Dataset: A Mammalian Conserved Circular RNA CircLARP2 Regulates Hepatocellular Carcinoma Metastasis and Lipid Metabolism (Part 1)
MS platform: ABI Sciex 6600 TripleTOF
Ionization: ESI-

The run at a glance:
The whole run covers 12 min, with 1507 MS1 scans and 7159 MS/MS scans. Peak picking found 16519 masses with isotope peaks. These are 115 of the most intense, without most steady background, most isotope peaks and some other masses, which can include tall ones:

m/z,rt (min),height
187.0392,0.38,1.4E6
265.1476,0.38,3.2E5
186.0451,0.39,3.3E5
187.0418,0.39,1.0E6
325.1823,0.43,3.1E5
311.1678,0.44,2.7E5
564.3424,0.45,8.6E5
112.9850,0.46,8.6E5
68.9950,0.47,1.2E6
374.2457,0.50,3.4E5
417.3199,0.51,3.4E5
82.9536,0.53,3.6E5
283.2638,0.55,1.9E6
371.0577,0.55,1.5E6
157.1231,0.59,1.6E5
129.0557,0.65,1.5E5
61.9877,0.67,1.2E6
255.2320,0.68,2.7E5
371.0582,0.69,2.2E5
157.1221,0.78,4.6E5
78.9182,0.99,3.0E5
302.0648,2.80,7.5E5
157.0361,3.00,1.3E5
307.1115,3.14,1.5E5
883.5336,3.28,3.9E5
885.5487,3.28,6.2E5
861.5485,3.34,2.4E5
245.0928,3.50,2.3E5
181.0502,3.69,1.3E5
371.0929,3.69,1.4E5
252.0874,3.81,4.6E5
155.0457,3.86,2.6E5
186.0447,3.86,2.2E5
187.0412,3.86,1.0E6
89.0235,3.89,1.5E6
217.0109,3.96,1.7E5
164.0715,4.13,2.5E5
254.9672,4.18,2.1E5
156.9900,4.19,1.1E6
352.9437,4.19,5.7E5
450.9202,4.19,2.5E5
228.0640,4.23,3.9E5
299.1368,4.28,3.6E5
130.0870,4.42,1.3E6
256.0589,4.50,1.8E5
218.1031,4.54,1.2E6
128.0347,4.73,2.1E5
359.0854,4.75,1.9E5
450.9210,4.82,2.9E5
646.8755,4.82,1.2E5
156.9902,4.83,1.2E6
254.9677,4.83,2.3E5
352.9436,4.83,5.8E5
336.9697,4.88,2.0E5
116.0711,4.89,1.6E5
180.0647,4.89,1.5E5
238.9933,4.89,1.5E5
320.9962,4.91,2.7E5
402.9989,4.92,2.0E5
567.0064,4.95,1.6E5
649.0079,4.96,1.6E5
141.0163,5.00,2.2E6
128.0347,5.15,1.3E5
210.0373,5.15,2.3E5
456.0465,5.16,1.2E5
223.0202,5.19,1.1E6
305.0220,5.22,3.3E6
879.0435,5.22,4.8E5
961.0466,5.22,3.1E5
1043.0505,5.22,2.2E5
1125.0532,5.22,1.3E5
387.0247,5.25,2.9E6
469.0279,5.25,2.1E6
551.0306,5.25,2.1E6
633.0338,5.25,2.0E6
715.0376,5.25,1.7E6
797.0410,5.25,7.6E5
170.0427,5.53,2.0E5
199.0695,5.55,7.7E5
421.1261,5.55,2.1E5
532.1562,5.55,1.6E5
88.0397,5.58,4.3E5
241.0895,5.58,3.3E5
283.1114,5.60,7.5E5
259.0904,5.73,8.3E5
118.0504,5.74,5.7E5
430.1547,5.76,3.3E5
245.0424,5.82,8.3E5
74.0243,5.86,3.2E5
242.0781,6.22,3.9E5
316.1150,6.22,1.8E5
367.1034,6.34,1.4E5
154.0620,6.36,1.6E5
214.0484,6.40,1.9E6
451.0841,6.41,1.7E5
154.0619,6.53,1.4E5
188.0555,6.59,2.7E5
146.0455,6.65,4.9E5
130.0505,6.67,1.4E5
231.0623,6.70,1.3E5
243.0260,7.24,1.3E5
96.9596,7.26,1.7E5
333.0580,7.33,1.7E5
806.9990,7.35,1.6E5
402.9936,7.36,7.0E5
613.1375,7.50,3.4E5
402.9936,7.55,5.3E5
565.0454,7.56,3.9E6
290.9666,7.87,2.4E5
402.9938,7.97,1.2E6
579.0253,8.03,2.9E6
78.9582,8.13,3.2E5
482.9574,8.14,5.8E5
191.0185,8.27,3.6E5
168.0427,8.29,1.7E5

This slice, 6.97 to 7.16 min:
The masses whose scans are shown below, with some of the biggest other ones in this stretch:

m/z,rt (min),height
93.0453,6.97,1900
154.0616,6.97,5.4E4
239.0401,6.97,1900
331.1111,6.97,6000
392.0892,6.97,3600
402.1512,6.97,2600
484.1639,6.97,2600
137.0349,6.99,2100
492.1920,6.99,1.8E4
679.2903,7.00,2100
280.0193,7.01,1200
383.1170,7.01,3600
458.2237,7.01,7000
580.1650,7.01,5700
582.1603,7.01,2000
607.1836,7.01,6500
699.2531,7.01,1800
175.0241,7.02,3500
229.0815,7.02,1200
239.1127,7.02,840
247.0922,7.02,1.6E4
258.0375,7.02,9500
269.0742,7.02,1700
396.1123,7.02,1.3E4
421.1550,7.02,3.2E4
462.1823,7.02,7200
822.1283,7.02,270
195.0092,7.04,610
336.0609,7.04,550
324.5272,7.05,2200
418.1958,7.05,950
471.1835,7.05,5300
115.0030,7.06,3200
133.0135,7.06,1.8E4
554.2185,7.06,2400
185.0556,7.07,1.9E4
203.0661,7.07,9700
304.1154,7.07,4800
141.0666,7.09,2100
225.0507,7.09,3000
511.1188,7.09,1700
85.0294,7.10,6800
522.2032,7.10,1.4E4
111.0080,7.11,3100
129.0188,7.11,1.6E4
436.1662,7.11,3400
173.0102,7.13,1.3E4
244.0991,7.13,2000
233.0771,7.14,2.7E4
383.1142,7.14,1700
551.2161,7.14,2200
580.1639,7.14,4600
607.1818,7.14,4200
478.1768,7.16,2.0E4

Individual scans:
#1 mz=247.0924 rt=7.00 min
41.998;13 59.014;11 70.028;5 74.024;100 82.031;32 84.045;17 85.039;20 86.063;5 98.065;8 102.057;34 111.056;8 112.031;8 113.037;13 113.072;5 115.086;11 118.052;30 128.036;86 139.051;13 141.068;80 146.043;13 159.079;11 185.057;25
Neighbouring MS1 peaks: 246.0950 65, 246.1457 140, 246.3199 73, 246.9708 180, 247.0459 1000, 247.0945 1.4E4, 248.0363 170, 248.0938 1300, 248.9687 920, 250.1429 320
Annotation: Level 3: C9H16N2O6 | [M-H]- | Glu-Thr or isomer | CC(O)C(N=C(O)C(N)CCC(=O)O)C(=O)O.
Annotated peaks:
  74.024 C2H4NO2-
  82.031 C4H4NO-
  84.045 C4H6NO-
  102.057 C4H8NO2-
  111.056 C5H7N2O-
  113.072 C5H9N2O-
  118.052 C4H8NO3-
  128.036 C5H6NO3-
  141.068 C6H9N2O2-
  185.057 C7H9N2O4-

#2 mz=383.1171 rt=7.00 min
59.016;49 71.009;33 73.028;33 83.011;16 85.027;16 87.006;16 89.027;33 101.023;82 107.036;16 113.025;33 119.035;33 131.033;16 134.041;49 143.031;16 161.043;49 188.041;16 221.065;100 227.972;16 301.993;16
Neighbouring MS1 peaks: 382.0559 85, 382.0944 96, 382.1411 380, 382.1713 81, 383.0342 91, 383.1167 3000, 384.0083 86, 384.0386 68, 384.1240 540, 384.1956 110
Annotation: Ion formula C14H19N6O5S-; adduct and structure open. Estimated probability 0.92. Class: 5'-deoxyribonucleosides. This scan alone may not settle the call.
Annotated peaks:
  101.023 C4H5O3-
  113.025 C5H5O3-

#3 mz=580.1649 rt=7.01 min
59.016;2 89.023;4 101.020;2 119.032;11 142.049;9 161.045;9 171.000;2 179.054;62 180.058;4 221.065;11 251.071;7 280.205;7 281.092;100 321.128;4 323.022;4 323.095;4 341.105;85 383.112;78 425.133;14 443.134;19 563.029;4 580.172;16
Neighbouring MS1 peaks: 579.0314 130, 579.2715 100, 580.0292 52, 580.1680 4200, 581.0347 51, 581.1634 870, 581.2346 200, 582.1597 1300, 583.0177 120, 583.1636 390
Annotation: Ion C20H35ClNO16-, likely [M+Cl]- of C20H35NO16; structure open. Estimated probability 0.77.
Candidates for C20H35NO16 [M+Cl]-, with the chance of each:
  alpha-Man-(1->3)-Man-(1->4)-GlcNAc, CC(=O)NC1C(O)OC(CO)C(OC2OC(CO)C(O)C(OC3OC(CO)C(O)C(O)C3O)C2O)C1O 0.12
  CC(=O)NC1C(O)OC(CO)C(OC2OC(C(O)CO)C(O)C2OC2OC(CO)C(O)C(O)C2O)C1O 0.06
  CC(=O)NC1C(O)OC(CO)C(OC2OC(CO)C(O)C(O)C2OC2OC(CO)C(O)C(O)C2O)C1O 0.05
  CC(=O)NC1C(O)OC(CO)C(OC2OC(C(O)CO)C(O)C2OC2OC(C(O)CO)C(O)C2O)C1O 0.03
  not listed 0.74
Annotated peaks:
  89.023 C3H5O3-
  142.049 C6H8NO3-
  161.045 C6H9O5-
  179.054 C6H11O6-
  221.065 C8H13O7-
  251.071 C16H11O3-
  281.092 C15H18ClO3-
  323.095 C12H19O10-
  341.105 C12H21O11-
  443.134 C17H28ClO11-

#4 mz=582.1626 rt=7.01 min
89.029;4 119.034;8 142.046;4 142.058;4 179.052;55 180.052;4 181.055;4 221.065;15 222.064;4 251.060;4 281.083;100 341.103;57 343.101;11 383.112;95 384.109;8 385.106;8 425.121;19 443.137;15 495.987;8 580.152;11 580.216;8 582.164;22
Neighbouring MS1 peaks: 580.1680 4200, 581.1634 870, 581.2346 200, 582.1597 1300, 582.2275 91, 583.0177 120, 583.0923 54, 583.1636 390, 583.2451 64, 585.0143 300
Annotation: Tentative composition C20H35ClNO16-. The selected precursor is its M+2 isotope peak. Estimated probability 0.69.

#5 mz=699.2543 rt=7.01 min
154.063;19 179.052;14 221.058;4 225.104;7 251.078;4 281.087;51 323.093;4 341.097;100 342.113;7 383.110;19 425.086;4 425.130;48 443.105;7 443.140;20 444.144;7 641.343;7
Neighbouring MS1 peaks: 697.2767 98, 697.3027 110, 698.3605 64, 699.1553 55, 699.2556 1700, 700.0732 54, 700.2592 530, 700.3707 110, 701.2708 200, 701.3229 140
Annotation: Tentative formulas, best first: C38H39N2O11-, score 0.11. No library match.

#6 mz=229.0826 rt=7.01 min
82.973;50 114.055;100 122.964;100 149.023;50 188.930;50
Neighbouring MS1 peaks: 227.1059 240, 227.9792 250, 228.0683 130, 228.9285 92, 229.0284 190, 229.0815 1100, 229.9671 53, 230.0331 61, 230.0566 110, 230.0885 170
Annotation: Ion formula C9H13N2O5-; adduct and structure open. This scan alone may not settle the call. Much of the strong signal is not assigned to this ion.

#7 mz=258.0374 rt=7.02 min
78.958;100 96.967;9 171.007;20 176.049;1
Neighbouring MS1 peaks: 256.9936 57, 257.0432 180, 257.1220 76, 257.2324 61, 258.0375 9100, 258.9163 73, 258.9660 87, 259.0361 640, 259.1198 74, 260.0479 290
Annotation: [M-H]- of C6H14NO8P; best candidate, uncertain: glycero-3-phosphoserine, NC(COP(=O)(O)OCC(O)CO)C(=O)O. Estimated probability 0.64. Class: Glycerophospholipids.
Candidates for C6H14NO8P [M-H]-, with the chance of each:
  glycero-3-phosphoserine, NC(COP(=O)(O)OCC(O)CO)C(=O)O 0.64
  NC(COP(=O)(O)OC(CO)CO)C(=O)O 0.05
  not listed 0.31
Annotated peaks:
  78.958 O3P-
  171.007 C3H8O6P-

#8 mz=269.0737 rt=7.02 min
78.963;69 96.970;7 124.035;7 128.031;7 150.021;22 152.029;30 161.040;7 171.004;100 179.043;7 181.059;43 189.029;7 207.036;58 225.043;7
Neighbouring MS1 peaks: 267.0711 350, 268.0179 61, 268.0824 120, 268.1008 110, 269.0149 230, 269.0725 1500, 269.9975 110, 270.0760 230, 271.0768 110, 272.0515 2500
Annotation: Comes out with scan 1, and the two masses fit one molecule, C9H16N2O6, as [M-H]- there and [M+Na-2H]- here. So this ion is probably C9H14N2NaO6-.
Annotated peaks:
  128.031 C3H7NNaO3-
  171.004 C5H3N2O5-
  179.043 C6H8N2NaO3-
  181.059 C6H10N2NaO3-

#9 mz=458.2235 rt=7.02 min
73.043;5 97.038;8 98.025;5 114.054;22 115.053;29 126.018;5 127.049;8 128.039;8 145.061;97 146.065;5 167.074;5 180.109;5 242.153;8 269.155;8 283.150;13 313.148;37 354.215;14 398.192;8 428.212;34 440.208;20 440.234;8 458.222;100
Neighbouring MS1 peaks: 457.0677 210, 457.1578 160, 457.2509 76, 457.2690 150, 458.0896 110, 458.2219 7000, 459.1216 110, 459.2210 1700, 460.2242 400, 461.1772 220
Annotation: Mass differences fit CH2O to 428.212. Low-mass fragments fit 98.025 C4H4NO2-. Formula: undetermined. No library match.

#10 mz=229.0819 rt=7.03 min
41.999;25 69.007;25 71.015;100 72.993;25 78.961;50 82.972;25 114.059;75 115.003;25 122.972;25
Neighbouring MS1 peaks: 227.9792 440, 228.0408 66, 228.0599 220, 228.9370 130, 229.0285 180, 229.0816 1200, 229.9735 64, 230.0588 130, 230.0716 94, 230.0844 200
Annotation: Ion formula C9H13N2O5-; adduct and structure open. This scan alone may not settle the call. Much of the strong signal is not assigned to this ion.

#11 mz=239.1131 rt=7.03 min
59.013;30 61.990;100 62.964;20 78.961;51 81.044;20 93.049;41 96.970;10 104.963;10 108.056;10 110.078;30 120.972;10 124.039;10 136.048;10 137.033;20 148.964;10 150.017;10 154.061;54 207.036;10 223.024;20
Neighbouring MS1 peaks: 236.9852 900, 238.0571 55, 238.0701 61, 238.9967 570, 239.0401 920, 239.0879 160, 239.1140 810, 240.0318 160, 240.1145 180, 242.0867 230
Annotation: Ion formula C10H15N4O3-; adduct and structure open. This scan alone may not settle the call. The spectrum may be mixed.

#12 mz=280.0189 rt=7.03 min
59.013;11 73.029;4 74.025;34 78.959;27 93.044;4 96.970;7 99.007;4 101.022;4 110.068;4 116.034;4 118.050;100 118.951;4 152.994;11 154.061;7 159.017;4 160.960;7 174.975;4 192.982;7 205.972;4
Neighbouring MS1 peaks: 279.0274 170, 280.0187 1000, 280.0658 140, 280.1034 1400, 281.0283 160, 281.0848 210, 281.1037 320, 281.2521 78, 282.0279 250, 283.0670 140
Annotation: Comes out with scan 7, and the two masses fit one molecule, C6H14NO8P, as [M-H]- there and [M+Na-2H]- here. [M+Na-2H]- of C6H14NO8P; best candidate, uncertain: glycero-3-phosphoserine, NC(COP(=O)(O)OCC(O)CO)C(=O)O. Estimated probability 0.57. Class: Glycerophospholipids. Another ion of the same compound would help confirm this. The spectrum may be mixed.
Annotated peaks:
  59.013 C2H3O2-
  74.025 C2H4NO2-
  78.959 O3P-
  96.970 H2O4P-
  118.050 C4H8NO3-

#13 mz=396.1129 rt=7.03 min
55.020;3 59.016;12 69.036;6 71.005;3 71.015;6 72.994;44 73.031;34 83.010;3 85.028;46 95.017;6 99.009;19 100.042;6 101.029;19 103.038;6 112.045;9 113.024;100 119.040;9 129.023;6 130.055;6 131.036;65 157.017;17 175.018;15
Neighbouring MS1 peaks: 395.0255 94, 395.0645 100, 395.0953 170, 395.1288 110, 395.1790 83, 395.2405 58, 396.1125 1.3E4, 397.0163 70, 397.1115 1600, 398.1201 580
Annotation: Ion C14H22NO12-, likely [M-H]- of C14H23NO12; structure open. Estimated probability 0.97.
Annotated peaks:
  71.015 C3H3O2-
  72.994 C2HO3-
  85.028 C4H5O2-
  99.009 C4H3O3-
  103.038 C4H7O3-
  113.024 C5H5O3-
  131.036 C5H7O4-

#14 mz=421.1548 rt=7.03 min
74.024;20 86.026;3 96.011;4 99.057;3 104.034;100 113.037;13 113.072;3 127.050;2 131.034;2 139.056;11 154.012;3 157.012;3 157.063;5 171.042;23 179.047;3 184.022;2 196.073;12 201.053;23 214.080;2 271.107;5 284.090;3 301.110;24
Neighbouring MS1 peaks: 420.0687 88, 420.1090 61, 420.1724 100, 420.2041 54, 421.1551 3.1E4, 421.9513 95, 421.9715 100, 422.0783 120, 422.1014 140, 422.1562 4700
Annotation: Ion C15H25N4O10-, likely [M-H]- of C15H26N4O10; structure open. Estimated probability 0.83.
Annotated peaks:
  74.024 C2H4NO2-
  139.056 C11H7-
  196.073 C8H10N3O3-
  201.053 C7H9N2O5-

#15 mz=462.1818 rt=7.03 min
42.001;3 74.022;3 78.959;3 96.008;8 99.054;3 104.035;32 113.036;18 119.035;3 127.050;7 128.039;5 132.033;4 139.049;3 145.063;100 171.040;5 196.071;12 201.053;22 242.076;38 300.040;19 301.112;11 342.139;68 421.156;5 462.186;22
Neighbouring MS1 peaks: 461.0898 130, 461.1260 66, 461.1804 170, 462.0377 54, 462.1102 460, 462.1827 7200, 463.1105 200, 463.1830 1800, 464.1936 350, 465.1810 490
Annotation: Low-mass fragments fit 104.035 C3H6NO3-. Formula: undetermined. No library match.

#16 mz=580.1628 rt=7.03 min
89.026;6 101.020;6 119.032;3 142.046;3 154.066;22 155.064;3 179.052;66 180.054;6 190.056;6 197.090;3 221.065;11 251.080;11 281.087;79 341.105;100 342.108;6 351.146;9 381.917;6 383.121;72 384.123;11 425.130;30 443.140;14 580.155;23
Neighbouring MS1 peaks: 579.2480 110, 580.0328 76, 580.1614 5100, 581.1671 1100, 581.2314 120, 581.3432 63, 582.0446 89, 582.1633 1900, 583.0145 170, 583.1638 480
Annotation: Ion C20H35ClNO16-, likely [M+Cl]- of C20H35NO16; structure open. This scan alone may not settle the call. Estimated probability 0.76.
Candidates for C20H35NO16 [M+Cl]-, with the chance of each:
  alpha-Man-(1->3)-Man-(1->4)-GlcNAc, CC(=O)NC1C(O)OC(CO)C(OC2OC(CO)C(O)C(OC3OC(CO)C(O)C(O)C3O)C2O)C1O 0.09
  CC(=O)NC1C(O)OC(CO)C(OC2OC(C(O)CO)C(O)C2OC2OC(CO)C(O)C(O)C2O)C1O 0.04
  CC(=O)NC1C(O)OC(CO)C(OC2OC(CO)C(O)C(O)C2OC2OC(CO)C(O)C(O)C2O)C1O 0.03
  not listed 0.84
Annotated peaks:
  154.066 C11H8N-
  221.065 C8H13O7-
  281.087 C10H17O9-
  341.105 C12H21O11-
  351.146 C18H23O7-
  425.130 C16H25O13-
  443.140 C16H27O14-

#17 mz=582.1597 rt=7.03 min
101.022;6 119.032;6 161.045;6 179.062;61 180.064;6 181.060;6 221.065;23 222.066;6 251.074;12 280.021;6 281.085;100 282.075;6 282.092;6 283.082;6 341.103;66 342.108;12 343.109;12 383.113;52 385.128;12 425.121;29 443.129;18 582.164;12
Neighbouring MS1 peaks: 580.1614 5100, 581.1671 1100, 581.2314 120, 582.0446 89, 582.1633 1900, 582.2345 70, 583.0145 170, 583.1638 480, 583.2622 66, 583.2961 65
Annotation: Tentative composition C20H35ClNO16-. The selected precursor is its M+2 isotope peak. Estimated probability 0.73.

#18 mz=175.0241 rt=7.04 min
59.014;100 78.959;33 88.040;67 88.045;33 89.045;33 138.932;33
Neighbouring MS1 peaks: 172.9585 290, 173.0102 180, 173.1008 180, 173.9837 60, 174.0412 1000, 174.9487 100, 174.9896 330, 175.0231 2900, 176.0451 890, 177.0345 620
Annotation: Tentative composition C6H7O6-. This scan alone may not settle the call. Much of the strong signal is not assigned to this ion.

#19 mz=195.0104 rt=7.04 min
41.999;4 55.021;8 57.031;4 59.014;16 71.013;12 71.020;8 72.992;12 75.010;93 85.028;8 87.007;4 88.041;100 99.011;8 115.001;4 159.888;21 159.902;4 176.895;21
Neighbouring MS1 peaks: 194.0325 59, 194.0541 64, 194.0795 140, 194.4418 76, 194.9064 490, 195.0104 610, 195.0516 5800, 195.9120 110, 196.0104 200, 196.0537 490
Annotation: Low-mass fragments fit 88.041 C3H6NO2-, 71.013 C3H3O2-. Formula: undetermined. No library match. The spectrum may be mixed.

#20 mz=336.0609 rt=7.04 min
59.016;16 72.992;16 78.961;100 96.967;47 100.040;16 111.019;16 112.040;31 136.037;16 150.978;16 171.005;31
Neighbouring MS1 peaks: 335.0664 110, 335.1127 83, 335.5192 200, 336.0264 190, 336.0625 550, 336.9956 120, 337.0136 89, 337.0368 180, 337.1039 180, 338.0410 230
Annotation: Tentative composition C10H15N3O8P-. This scan alone may not settle the call.

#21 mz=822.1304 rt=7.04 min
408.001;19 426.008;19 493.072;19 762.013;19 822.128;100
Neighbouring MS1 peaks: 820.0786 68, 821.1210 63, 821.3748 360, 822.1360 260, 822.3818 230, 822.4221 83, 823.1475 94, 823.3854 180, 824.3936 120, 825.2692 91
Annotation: [M-H]- of C24H40N7O17P3S; best candidate, uncertain: Propionyl-CoA, CCC(=O)SCCNC(=O)CCNC(=O)C(O)C(C)(C)COP(=O)(O)OP(=O)(O)OCC1OC(n2cnc3c(N)ncnc32)C(O)C1OP(=O)(O)O. Estimated probability 0.57. The spectrum may be mixed.
Candidates for C24H40N7O17P3S [M-H]-, with the chance of each:
  Propionyl-CoA, CCC(=O)SCCNC(=O)CCNC(=O)C(O)C(C)(C)COP(=O)(O)OP(=O)(O)OCC1OC(n2cnc3c(N)ncnc32)C(O)C1OP(=O)(O)O 0.57
  CC(=O)CSCCNC(=O)CCNC(=O)C(O)C(C)(C)COP(=O)(O)OP(=O)(O)OCC1OC(n2cnc3c(N)ncnc32)C(O)C1OP(=O)(O)O 0.08
  CSC(=O)CCCNC(=O)CCNC(=O)C(O)C(C)(C)COP(=O)(O)OP(=O)(O)OCC1OC(n2cnc3c(N)ncnc32)C(O)C1OP(=O)(O)O 0.03
  not listed 0.32

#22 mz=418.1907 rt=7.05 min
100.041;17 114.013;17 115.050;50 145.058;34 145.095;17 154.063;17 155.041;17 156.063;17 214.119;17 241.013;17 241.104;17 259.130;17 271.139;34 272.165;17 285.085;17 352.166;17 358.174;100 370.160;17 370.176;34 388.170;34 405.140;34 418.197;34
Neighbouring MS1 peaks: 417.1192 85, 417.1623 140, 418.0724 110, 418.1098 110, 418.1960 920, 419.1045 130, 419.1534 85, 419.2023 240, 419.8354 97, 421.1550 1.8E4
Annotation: Low-mass fragments fit 115.050 C4H7N2O2-, 100.041 C4H6NO2-. Formula: undetermined. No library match.

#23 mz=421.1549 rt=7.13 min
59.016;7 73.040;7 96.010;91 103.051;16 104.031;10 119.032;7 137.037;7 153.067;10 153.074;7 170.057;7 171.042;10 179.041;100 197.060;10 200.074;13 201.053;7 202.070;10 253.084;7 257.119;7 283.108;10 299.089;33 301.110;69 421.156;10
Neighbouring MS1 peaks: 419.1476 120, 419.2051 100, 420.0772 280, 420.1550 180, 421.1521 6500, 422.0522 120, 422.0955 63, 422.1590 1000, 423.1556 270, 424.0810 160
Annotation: Tentative composition C15H25N4O10-. Estimated probability 0.53.
Annotated peaks:
  73.040 C2H5N2O-
  96.010 C4H2NO2-
  103.051 C3H7N2O2-
  153.067 C7H9N2O2-
  170.057 C6H8N3O3-
  197.060 C13H9O2-
  201.053 C7H9N2O5-
  253.084 C11H13N2O5-
  299.089 C12H15N2O7-
  421.156 C15H25N4O10- (precursor)

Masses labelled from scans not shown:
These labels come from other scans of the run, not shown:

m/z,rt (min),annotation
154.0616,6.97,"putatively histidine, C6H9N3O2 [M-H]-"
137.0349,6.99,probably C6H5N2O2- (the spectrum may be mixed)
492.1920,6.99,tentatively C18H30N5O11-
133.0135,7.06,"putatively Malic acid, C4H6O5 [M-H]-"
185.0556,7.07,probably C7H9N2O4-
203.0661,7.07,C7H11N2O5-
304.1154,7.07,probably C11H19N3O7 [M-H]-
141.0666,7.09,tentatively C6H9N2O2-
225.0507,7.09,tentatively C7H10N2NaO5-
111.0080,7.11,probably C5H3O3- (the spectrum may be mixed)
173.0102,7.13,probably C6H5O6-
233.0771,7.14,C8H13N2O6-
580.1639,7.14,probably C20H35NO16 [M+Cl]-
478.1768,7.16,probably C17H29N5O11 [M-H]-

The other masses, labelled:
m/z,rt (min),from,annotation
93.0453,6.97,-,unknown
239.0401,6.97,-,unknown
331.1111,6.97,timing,probably [2M+Na-2H]- of the molecule that gives 154.0616 (putatively histidine)
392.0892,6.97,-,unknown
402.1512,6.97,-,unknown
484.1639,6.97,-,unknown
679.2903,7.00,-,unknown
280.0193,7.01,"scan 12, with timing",probably [M+Na-2H]- of the molecule that gives 258.0375 (tentatively glycero-3-phosphoserine)
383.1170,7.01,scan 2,probably C14H19N6O5S-
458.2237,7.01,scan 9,unknown
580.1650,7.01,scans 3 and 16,probably C20H35NO16 [M+Cl]-
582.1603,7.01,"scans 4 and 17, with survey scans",probably an isotope peak of 580.1650
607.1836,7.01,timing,probably [M+NO3]- of the molecule that gives 580.1650 (C20H35NO16)
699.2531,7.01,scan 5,unknown
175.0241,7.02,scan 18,tentatively C6H7O6- (the spectrum may be mixed)
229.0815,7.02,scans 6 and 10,probably C9H13N2O5- (the spectrum may be mixed)
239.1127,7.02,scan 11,probably C10H15N4O3- (the spectrum may be mixed)
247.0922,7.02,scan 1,"tentatively Glu-Thr or an isomer, C9H16N2O6 [M-H]-"
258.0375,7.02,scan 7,"tentatively glycero-3-phosphoserine, C6H14NO8P [M-H]-"
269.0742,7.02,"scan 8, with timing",probably [M+Na-2H]- of the molecule that gives 247.0922 (tentatively Glu-Thr or an isomer)
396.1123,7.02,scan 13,probably C14H23NO12 [M-H]-
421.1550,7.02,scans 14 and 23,probably C15H26N4O10 [M-H]-
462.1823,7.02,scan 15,unknown
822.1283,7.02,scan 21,"tentatively Propionyl-CoA, C24H40N7O17P3S [M-H]- (the spectrum may be mixed)"
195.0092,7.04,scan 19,unknown
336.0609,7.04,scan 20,tentatively C10H15N3O8P-
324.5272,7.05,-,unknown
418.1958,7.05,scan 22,unknown
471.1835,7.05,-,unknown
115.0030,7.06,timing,probably [M-H-H2O]- of the molecule that gives 133.0135 (putatively Malic acid)
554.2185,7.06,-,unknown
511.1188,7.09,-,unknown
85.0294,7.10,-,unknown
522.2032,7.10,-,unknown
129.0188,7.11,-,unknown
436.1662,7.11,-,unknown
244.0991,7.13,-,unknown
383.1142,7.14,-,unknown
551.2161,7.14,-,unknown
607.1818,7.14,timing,probably [M+NO3]- of the molecule that gives 580.1639 (C20H35NO16)

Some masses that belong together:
- At 6.97 min, 2 masses probably come from one molecule, putatively histidine (C6H9N3O2): 154.0616 [M-H]- and 331.1111 [2M+Na-2H]-.
- At 7.01 min, 2 masses probably come from one molecule, C20H35NO16: 580.1650 [M+Cl]- and 607.1836 [M+NO3]-.
- At 7.02 min, 2 masses probably come from one molecule, tentatively Glu-Thr or an isomer (C9H16N2O6): 247.0922 [M-H]- and 269.0742 [M+Na-2H]-.
- At 7.02 min, 2 masses probably come from one molecule, tentatively glycero-3-phosphoserine (C6H14NO8P): 258.0375 [M-H]- and 280.0193 [M+Na-2H]-.
- At 7.06 min, 2 masses probably come from one molecule, putatively Malic acid (C4H6O5): 133.0135 [M-H]- and 115.0030 [M-H-H2O]-.
- At 7.14 min, 2 masses probably come from one molecule, C20H35NO16: 580.1639 [M+Cl]- and 607.1818 [M+NO3]-.